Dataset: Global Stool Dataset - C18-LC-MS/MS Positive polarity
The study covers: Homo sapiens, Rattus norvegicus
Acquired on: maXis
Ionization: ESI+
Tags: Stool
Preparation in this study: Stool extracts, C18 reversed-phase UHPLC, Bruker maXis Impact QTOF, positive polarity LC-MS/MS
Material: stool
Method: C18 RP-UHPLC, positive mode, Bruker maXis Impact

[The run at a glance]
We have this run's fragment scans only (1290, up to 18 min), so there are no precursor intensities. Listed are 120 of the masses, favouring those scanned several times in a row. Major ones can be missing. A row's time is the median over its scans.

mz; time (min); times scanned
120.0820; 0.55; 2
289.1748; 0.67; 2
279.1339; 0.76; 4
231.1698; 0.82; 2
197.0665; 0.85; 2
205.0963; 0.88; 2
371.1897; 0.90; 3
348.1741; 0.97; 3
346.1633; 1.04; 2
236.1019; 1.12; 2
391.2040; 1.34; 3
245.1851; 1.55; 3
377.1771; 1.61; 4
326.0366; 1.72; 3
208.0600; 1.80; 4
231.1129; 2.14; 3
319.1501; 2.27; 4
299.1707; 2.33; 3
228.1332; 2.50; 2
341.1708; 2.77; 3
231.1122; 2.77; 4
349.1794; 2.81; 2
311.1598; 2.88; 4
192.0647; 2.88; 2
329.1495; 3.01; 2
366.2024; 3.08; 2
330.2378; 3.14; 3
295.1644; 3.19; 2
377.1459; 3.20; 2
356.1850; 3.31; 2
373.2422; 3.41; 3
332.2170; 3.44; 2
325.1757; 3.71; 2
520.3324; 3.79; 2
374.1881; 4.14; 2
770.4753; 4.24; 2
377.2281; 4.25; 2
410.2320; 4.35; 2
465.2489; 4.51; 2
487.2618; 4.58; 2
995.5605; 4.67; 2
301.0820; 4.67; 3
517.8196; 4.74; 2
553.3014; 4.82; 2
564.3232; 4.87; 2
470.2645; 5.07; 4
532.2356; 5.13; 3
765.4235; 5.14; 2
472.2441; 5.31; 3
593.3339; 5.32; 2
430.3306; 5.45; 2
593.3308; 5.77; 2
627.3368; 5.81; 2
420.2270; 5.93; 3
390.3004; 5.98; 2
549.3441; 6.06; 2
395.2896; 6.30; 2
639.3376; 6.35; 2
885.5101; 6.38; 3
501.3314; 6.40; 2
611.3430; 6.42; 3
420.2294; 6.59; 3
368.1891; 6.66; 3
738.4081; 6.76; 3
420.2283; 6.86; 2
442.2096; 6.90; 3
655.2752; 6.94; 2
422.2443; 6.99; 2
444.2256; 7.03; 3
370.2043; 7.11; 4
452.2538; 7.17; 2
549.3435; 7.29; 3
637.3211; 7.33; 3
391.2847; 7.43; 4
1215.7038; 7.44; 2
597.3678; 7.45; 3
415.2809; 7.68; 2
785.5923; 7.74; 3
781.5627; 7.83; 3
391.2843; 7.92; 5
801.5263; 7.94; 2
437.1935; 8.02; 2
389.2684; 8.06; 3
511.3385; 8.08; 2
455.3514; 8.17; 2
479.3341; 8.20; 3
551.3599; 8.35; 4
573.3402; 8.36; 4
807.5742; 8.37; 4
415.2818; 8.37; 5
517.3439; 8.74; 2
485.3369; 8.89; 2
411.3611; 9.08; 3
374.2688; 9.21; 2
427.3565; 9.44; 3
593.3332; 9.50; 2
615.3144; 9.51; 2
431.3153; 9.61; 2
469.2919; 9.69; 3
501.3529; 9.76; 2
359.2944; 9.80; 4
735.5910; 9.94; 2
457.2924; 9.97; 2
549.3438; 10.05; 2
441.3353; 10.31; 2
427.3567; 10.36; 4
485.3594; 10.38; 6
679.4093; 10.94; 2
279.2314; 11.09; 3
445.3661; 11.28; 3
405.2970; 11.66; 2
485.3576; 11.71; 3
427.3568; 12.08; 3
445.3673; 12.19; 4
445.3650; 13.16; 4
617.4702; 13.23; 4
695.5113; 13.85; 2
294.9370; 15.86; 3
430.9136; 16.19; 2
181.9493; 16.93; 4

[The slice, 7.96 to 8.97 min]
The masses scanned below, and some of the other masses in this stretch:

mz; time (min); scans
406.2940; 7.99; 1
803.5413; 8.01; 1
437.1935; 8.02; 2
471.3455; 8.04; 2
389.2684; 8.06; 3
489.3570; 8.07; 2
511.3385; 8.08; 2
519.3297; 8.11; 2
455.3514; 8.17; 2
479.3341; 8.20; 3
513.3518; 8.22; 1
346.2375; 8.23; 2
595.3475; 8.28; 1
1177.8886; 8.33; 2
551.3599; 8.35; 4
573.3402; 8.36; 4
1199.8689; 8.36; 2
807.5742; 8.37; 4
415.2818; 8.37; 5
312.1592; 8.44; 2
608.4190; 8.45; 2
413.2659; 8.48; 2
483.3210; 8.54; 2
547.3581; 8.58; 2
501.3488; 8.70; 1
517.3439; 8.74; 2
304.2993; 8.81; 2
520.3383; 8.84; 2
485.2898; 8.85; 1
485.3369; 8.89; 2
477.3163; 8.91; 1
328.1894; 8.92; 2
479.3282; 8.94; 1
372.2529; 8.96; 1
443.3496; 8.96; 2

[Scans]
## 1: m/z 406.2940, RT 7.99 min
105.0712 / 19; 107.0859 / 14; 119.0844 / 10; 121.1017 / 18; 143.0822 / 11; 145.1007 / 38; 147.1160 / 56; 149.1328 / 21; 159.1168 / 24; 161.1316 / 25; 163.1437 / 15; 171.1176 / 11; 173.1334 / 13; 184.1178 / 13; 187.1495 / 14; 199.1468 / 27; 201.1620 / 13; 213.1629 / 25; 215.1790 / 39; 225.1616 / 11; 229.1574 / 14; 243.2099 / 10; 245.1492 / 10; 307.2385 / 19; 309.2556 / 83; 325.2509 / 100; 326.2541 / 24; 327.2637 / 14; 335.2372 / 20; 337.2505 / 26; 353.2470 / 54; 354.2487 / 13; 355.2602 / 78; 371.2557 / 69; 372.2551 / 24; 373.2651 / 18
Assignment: Composition C24H40NO4+; not identified further. Class: Steroids and steroid derivatives.
Fragment ions: m/z 107.0859 C8H11+ | m/z 119.0844 C9H11+ | m/z 121.1017 C9H13+ | m/z 145.1007 C11H13+ | m/z 147.1160 C11H15+ | m/z 149.1328 C11H17+ | m/z 159.1168 C12H15+ | m/z 161.1316 C12H17+ | m/z 171.1176 C13H15+ | m/z 173.1334 C13H17+ | m/z 199.1468 C15H19+ | m/z 201.1620 C15H21+ | m/z 213.1629 C16H21+ | m/z 215.1790 C16H23+ | m/z 229.1574 C16H21O+ | m/z 243.2099 C18H27+ | m/z 309.2556 C23H33+ | m/z 325.2509 C23H33O+ | m/z 335.2372 C24H31O+ | m/z 353.2470 C24H33O2+ (2 H2O + NH3 lost) | m/z 371.2557 C24H35O3+ (H2O + NH3 lost) | m/z 372.2551 C23H34NO3+

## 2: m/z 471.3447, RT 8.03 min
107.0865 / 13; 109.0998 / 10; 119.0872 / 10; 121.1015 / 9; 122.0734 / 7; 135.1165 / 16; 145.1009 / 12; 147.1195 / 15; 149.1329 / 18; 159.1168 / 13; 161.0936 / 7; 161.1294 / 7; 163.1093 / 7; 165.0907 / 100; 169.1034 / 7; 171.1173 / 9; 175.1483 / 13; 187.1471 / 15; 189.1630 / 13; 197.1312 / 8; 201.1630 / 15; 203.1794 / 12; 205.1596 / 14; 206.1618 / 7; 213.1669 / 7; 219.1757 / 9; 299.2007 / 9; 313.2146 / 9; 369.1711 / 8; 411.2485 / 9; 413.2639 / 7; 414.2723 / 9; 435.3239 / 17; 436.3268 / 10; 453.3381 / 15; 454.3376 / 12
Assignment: Composition C30H47O4+; not identified further.
Fragment ions: m/z 109.0998 C8H13+ | m/z 121.1015 C9H13+ | m/z 135.1165 C10H15+ | m/z 145.1009 C11H13+ | m/z 149.1329 C11H17+ | m/z 159.1168 C12H15+ | m/z 165.0907 C10H13O2+ | m/z 171.1173 C13H15+ | m/z 175.1483 C13H19+ | m/z 187.1471 C14H19+ | m/z 189.1630 C14H21+ | m/z 197.1312 C15H17+ | m/z 201.1630 C15H21+ | m/z 203.1794 C15H23+ | m/z 205.1596 C14H21O+ | m/z 299.2007 C20H27O2+ | m/z 313.2146 C21H29O2+ | m/z 435.3239 C30H43O2+ (2 H2O lost) | m/z 453.3381 C30H45O3+ (H2O lost)
Structure candidates for C30H46O4 [M+H]+, most likely first: 0.28 enoxolone, CC1(C(=O)O)CCC2(C)CCC3(C)C(=CC(=O)C4C5(C)CCC(O)C(C)(C)C5CCC43C)C2C1 | 0.12 C=C(C)C1CCC2(C(=O)O)CCC3(C)C(CCC4C5(C)CCC(=O)C(C)(C)C5C(O)CC43C)C12 | 0.60 not listed

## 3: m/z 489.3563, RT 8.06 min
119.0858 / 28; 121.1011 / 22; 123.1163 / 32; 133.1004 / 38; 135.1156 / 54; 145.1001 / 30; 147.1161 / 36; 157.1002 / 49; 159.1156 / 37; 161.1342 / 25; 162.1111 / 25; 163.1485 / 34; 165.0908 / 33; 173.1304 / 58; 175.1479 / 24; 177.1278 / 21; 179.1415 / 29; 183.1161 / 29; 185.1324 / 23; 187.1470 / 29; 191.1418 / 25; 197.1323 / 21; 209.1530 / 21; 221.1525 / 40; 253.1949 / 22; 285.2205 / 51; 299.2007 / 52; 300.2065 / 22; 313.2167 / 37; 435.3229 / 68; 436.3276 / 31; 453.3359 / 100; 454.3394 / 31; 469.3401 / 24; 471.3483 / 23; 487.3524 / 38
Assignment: Composition C30H49O5+; not identified further.
Fragment ions: m/z 119.0858 C9H11+ | m/z 121.1011 C9H13+ | m/z 123.1163 C9H15+ | m/z 133.1004 C10H13+ | m/z 135.1156 C10H15+ | m/z 145.1001 C11H13+ | m/z 147.1161 C11H15+ | m/z 157.1002 C12H13+ | m/z 159.1156 C12H15+ | m/z 163.1485 C12H19+ | m/z 165.0908 C10H13O2+ | m/z 175.1479 C13H19+ | m/z 177.1278 C12H17O+ | m/z 179.1415 C12H19O+ | m/z 183.1161 C14H15+ | m/z 185.1324 C14H17+ | m/z 187.1470 C14H19+ | m/z 191.1418 C13H19O+ | m/z 197.1323 C15H17+ | m/z 209.1530 C13H21O2+ | m/z 221.1525 C14H21O2+ | m/z 253.1949 C19H25+ | m/z 285.2205 C20H29O+ | m/z 299.2007 C20H27O2+ | m/z 313.2167 C21H29O2+ | m/z 435.3229 C30H43O2+ (3 H2O lost) | m/z 453.3359 C30H45O3+ (2 H2O lost) | m/z 471.3483 C30H47O4+ (H2O lost)

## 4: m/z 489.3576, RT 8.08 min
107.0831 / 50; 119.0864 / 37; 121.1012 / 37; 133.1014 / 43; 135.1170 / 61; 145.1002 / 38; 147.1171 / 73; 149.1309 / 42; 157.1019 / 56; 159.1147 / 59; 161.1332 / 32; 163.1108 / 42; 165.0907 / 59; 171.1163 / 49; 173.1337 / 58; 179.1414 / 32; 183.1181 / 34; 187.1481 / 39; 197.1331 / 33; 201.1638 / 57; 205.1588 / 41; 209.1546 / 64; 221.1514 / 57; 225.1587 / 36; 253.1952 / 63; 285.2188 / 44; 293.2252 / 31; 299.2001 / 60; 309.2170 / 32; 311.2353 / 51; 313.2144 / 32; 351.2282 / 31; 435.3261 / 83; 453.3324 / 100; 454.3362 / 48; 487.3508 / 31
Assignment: Composition C30H49O5+; not identified further.
Fragment ions: m/z 119.0864 C9H11+ | m/z 121.1012 C9H13+ | m/z 133.1014 C10H13+ | m/z 135.1170 C10H15+ | m/z 145.1002 C11H13+ | m/z 147.1171 C11H15+ | m/z 157.1019 C12H13+ | m/z 161.1332 C12H17+ | m/z 163.1108 C11H15O+ | m/z 165.0907 C10H13O2+ | m/z 171.1163 C13H15+ | m/z 179.1414 C12H19O+ | m/z 187.1481 C14H19+ | m/z 197.1331 C15H17+ | m/z 201.1638 C15H21+ | m/z 205.1588 C14H21O+ | m/z 209.1546 C13H21O2+ | m/z 253.1952 C19H25+ | m/z 285.2188 C20H29O+ | m/z 299.2001 C20H27O2+ | m/z 311.2353 C22H31O+ | m/z 313.2144 C21H29O2+ | m/z 435.3261 C30H43O2+ (3 H2O lost) | m/z 453.3324 C30H45O3+ (2 H2O lost)
Structure candidates for C30H48O5 [M+H]+, most likely first: 0.06 Ananasic acid, CC(=CCCC(C)C1CC(O)C2(C)C3CCC4C(C)(C)C(O)CCC45CC35C(O)CC12C)C(=O)O | 0.04 CC(C)=CCCC(C(=O)O)C1CC(O)C2(C)C3=C(CCC12C)C1(C)C(O)CC(O)C(C)(C)C1CC3 | 0.90 not listed

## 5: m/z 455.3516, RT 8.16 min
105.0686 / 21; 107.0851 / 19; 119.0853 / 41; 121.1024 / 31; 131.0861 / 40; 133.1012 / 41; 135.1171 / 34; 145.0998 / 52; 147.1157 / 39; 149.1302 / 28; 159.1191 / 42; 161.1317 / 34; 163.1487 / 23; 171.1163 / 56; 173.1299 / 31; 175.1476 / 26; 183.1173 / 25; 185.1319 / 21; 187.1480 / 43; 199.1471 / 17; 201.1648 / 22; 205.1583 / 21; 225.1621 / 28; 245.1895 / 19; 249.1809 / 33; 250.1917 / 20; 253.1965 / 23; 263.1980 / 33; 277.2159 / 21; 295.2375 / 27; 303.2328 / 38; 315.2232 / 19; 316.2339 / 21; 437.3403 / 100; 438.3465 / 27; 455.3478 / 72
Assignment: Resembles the [M+H-2H2O]+ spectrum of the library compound (CC(CCC(=O)O)C1CCC2C3C(O)C(C)C4CC(O)CCC4(C)C3CC(O)C12C, m/z 387.2894); the precursor differs by +C5H8. Ion formula C30H47O3+. The link is tentative.
Fragment ions: m/z 105.0686 C8H9+ | m/z 107.0851 C8H11+ | m/z 119.0853 C9H11+ | m/z 131.0861 C10H11+ | m/z 133.1012 C10H13+ | m/z 135.1171 C10H15+ | m/z 145.0998 C11H13+ | m/z 147.1157 C11H15+ | m/z 161.1317 C12H17+ | m/z 163.1487 C12H19+ | m/z 171.1163 C13H15+ | m/z 175.1476 C13H19+ | m/z 183.1173 C14H15+ | m/z 185.1319 C14H17+ | m/z 187.1480 C14H19+ | m/z 199.1471 C15H19+ | m/z 201.1648 C15H21+ | m/z 225.1621 C17H21+ | m/z 245.1895 C17H25O+ | m/z 263.1980 C17H27O2+ | m/z 437.3403 C30H45O2+ (H2O lost) | m/z 455.3478 C30H47O3+ precursor

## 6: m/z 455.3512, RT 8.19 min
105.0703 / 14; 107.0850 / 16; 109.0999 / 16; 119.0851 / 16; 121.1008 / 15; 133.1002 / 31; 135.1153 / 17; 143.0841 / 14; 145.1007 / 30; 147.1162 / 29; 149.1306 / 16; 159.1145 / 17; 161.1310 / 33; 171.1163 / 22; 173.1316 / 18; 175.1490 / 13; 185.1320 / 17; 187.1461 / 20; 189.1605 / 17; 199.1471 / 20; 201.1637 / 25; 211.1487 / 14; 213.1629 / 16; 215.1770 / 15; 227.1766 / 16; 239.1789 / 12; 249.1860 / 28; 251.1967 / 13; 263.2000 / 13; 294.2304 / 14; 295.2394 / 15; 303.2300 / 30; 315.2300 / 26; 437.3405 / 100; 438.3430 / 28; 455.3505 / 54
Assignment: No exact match. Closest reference: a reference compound, CC(CCC(=O)O)C1CCC2C3C(O)C(C)C4CC(O)CCC4(C)C3CC(O)C12C ([M+H-2H2O]+ 387.2894), shifted by +68.0626 (+C5H8). Ion formula C30H47O3+. Treat the relationship as a lead only.
Fragment ions: m/z 105.0703 C8H9+ | m/z 107.0850 C8H11+ | m/z 109.0999 C8H13+ | m/z 119.0851 C9H11+ | m/z 121.1008 C9H13+ | m/z 133.1002 C10H13+ | m/z 135.1153 C10H15+ | m/z 145.1007 C11H13+ | m/z 147.1162 C11H15+ | m/z 161.1310 C12H17+ | m/z 171.1163 C13H15+ | m/z 173.1316 C13H17+ | m/z 175.1490 C13H19+ | m/z 185.1320 C14H17+ | m/z 199.1471 C15H19+ | m/z 201.1637 C15H21+ | m/z 211.1487 C16H19+ | m/z 213.1629 C16H21+ | m/z 239.1789 C18H23+ | m/z 263.2000 C17H27O2+ | m/z 295.2394 C22H31+ | m/z 315.2300 C21H31O2+ | m/z 437.3405 C30H45O2+ (H2O lost) | m/z 455.3505 C30H47O3+ precursor

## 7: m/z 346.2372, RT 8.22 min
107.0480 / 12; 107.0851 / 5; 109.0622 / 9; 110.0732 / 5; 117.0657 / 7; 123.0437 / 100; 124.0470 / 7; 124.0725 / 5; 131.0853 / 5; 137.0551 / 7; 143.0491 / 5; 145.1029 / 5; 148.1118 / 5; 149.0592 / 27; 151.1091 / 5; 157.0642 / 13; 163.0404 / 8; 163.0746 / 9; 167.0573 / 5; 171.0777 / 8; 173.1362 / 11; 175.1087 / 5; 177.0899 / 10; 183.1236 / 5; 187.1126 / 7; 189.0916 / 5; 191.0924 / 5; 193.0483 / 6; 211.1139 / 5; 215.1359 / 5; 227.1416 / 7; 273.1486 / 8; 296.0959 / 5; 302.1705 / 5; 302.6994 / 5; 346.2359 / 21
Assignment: Composition C21H32NO3+; not identified further.
Fragment ions: m/z 107.0480 C7H7O+ | m/z 107.0851 C8H11+ | m/z 123.0437 C7H7O2+ | m/z 131.0853 C10H11+ | m/z 143.0491 C10H7O+ | m/z 148.1118 C10H14N+ | m/z 149.0592 C9H9O2+ | m/z 157.0642 C11H9O+ | m/z 163.0746 C10H11O2+ | m/z 177.0899 C11H13O2+ | m/z 187.1126 C13H15O+ | m/z 189.0916 C12H13O2+ | m/z 227.1416 C16H19O+ | m/z 273.1486 C17H21O3+ (C4H11N lost) | m/z 346.2359 C21H32NO3+ precursor

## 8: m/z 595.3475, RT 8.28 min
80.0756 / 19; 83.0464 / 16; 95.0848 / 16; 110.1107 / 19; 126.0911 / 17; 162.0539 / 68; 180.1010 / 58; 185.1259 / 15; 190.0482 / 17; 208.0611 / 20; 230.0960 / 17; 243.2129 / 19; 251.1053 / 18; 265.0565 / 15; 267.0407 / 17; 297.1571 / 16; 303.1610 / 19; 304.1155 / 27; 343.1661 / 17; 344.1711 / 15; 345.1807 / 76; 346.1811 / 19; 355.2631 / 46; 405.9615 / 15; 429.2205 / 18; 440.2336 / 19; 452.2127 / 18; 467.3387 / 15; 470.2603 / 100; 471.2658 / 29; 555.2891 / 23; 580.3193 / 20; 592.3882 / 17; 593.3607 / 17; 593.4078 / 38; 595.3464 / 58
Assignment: Fragments with one fitting formula: 95.0848 C7H11+. No confident formula. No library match.

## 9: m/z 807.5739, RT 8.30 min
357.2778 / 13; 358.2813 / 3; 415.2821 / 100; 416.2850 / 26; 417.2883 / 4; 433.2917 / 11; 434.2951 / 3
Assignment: Composition C48H80NaO8+; not identified further. Class: Steroids and steroid derivatives.

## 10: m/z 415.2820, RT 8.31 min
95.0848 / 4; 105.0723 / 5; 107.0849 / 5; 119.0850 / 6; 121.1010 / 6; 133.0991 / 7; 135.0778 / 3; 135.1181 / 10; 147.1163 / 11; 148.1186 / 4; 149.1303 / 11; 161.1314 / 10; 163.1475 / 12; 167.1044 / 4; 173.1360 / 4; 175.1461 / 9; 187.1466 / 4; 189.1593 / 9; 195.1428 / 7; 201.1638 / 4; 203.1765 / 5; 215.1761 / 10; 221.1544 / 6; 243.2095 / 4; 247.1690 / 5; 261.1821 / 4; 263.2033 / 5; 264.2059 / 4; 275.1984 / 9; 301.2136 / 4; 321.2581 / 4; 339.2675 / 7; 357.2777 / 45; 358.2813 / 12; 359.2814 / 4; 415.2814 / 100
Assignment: Composition C24H40NaO4+; not identified further. Class: Steroids and steroid derivatives.
Fragment ions: m/z 95.0848 C7H11+ | m/z 107.0849 C8H11+ | m/z 119.0850 C9H11+ | m/z 121.1010 C9H13+ | m/z 135.0778 C7H12NaO+ | m/z 147.1163 C11H15+ | m/z 161.1314 C12H17+ | m/z 163.1475 C12H19+ | m/z 167.1044 C8H16NaO2+ | m/z 201.1638 C15H21+ | m/z 221.1544 C14H21O2+ | m/z 247.1690 C16H23O2+ | m/z 261.1821 C15H26NaO2+ | m/z 321.2581 C24H33+

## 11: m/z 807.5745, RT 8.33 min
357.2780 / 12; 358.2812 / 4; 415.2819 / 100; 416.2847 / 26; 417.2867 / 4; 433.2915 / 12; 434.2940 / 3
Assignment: Composition C48H80NaO8+; not identified further. Class: Steroids and steroid derivatives.

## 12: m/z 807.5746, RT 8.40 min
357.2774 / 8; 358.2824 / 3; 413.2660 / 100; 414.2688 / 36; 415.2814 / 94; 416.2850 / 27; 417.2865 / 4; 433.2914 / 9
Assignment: Composition C48H80NaO8+; not identified further. Class: Steroids and steroid derivatives.

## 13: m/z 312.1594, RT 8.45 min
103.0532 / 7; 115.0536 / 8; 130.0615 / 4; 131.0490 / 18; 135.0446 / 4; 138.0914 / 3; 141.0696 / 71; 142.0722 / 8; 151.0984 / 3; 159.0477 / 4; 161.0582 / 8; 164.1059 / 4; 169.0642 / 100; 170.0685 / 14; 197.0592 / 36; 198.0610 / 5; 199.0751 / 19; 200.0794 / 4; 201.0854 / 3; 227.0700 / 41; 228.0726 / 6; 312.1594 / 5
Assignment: Composition C19H22NO3+; not identified further. Class: Benzodioxoles.
Fragment ions: m/z 103.0532 C8H7+ | m/z 115.0536 C9H7+ | m/z 131.0490 C9H7O+ | m/z 135.0446 C8H7O2+ | m/z 141.0696 C11H9+ | m/z 161.0582 C10H9O2+ | m/z 169.0642 C12H9O+ | m/z 197.0592 C13H9O2+ | m/z 199.0751 C13H11O2+ | m/z 227.0700 C14H11O3+ (C5H11N lost) | m/z 312.1594 C19H22NO3+ precursor

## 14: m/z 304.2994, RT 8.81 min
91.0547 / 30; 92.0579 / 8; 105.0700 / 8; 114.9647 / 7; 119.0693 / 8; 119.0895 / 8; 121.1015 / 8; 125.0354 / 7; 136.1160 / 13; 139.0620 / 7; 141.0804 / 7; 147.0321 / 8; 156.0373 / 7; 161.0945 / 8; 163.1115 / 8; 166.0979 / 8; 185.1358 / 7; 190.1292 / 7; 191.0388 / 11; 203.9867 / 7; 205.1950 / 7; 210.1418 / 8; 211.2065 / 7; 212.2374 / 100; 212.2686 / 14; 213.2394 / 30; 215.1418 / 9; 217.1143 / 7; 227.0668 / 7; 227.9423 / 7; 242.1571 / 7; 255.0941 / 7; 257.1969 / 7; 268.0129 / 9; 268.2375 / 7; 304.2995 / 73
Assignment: Composition C21H38N+; not identified further. Class: Benzene and substituted derivatives.
Fragment ions: m/z 91.0547 C7H7+ | m/z 105.0700 C8H9+ | m/z 121.1015 C9H13+ | m/z 205.1950 C15H25+ (C6H13N lost) | m/z 212.2374 C14H30N+ (C7H8 lost) | m/z 304.2995 C21H38N+ precursor

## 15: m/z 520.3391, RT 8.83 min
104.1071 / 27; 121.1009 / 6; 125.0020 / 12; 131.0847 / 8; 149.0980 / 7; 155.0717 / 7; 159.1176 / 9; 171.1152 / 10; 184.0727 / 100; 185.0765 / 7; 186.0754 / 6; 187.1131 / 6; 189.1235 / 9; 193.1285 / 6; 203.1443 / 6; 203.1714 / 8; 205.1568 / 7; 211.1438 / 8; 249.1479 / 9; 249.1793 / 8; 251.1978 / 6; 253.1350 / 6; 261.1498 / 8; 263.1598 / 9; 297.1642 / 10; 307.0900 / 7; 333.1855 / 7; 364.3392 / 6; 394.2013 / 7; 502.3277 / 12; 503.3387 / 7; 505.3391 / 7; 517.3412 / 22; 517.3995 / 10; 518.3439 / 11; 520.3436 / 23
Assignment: Lipid: LPC 18:2 (C26H50NO7P, [M+H]+).
Fragment ions: m/z 104.1071 C5H14NO+ | m/z 121.1009 C9H13+ | m/z 131.0847 C10H11+ | m/z 159.1176 C12H15+ | m/z 171.1152 C13H15+ | m/z 184.0727 C5H15NO4P+ | m/z 205.1568 C14H21O+ | m/z 211.1438 C9H24O3P+ | m/z 249.1479 C15H21O3+ | m/z 502.3277 C26H49NO6P+ (H2O lost) | m/z 520.3436 C26H51NO7P+ precursor

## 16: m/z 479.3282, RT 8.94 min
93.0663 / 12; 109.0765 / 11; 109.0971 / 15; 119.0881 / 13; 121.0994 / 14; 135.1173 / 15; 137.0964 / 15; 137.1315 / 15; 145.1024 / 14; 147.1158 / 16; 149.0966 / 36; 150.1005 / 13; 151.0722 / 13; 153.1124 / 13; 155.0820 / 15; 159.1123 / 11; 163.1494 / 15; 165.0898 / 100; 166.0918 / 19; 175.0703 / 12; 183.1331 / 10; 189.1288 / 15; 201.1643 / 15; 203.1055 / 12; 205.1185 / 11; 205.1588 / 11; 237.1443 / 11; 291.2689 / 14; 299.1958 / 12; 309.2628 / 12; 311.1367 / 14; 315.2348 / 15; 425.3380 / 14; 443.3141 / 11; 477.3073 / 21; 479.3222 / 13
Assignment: Fragments with one fitting formula: 149.0966 C10H13O+, 137.0964 C9H13O+, 135.1173 C10H15+, 109.0765 C6H9N2+. No confident formula. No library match.

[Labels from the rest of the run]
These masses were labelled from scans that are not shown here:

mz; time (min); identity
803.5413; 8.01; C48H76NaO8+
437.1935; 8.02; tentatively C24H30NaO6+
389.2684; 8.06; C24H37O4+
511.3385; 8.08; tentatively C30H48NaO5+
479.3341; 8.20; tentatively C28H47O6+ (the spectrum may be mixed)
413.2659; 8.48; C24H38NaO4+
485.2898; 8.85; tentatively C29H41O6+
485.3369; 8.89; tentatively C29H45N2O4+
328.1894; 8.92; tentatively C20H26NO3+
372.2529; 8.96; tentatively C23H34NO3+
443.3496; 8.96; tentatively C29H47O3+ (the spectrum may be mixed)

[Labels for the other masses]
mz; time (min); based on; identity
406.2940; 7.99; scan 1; C24H40NO4+
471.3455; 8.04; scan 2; C30H47O4+
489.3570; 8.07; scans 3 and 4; C30H49O5+
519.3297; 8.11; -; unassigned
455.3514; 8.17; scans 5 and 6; C30H47O3+
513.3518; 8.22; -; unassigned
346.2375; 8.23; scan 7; C21H32NO3+
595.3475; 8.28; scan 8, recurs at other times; unassigned (perhaps background, or a peak's tail)
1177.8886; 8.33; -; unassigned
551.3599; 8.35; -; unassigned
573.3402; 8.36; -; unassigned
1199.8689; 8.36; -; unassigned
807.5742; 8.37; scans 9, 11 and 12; C48H80NaO8+
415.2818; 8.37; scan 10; C24H40NaO4+
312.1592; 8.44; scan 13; C19H22NO3+
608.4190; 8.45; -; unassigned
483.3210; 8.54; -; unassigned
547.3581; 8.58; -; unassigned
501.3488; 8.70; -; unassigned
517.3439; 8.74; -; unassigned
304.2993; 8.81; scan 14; C21H38N+
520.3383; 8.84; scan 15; LPC 18:2, C26H50NO7P [M+H]+
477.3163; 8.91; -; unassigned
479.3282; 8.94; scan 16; unassigned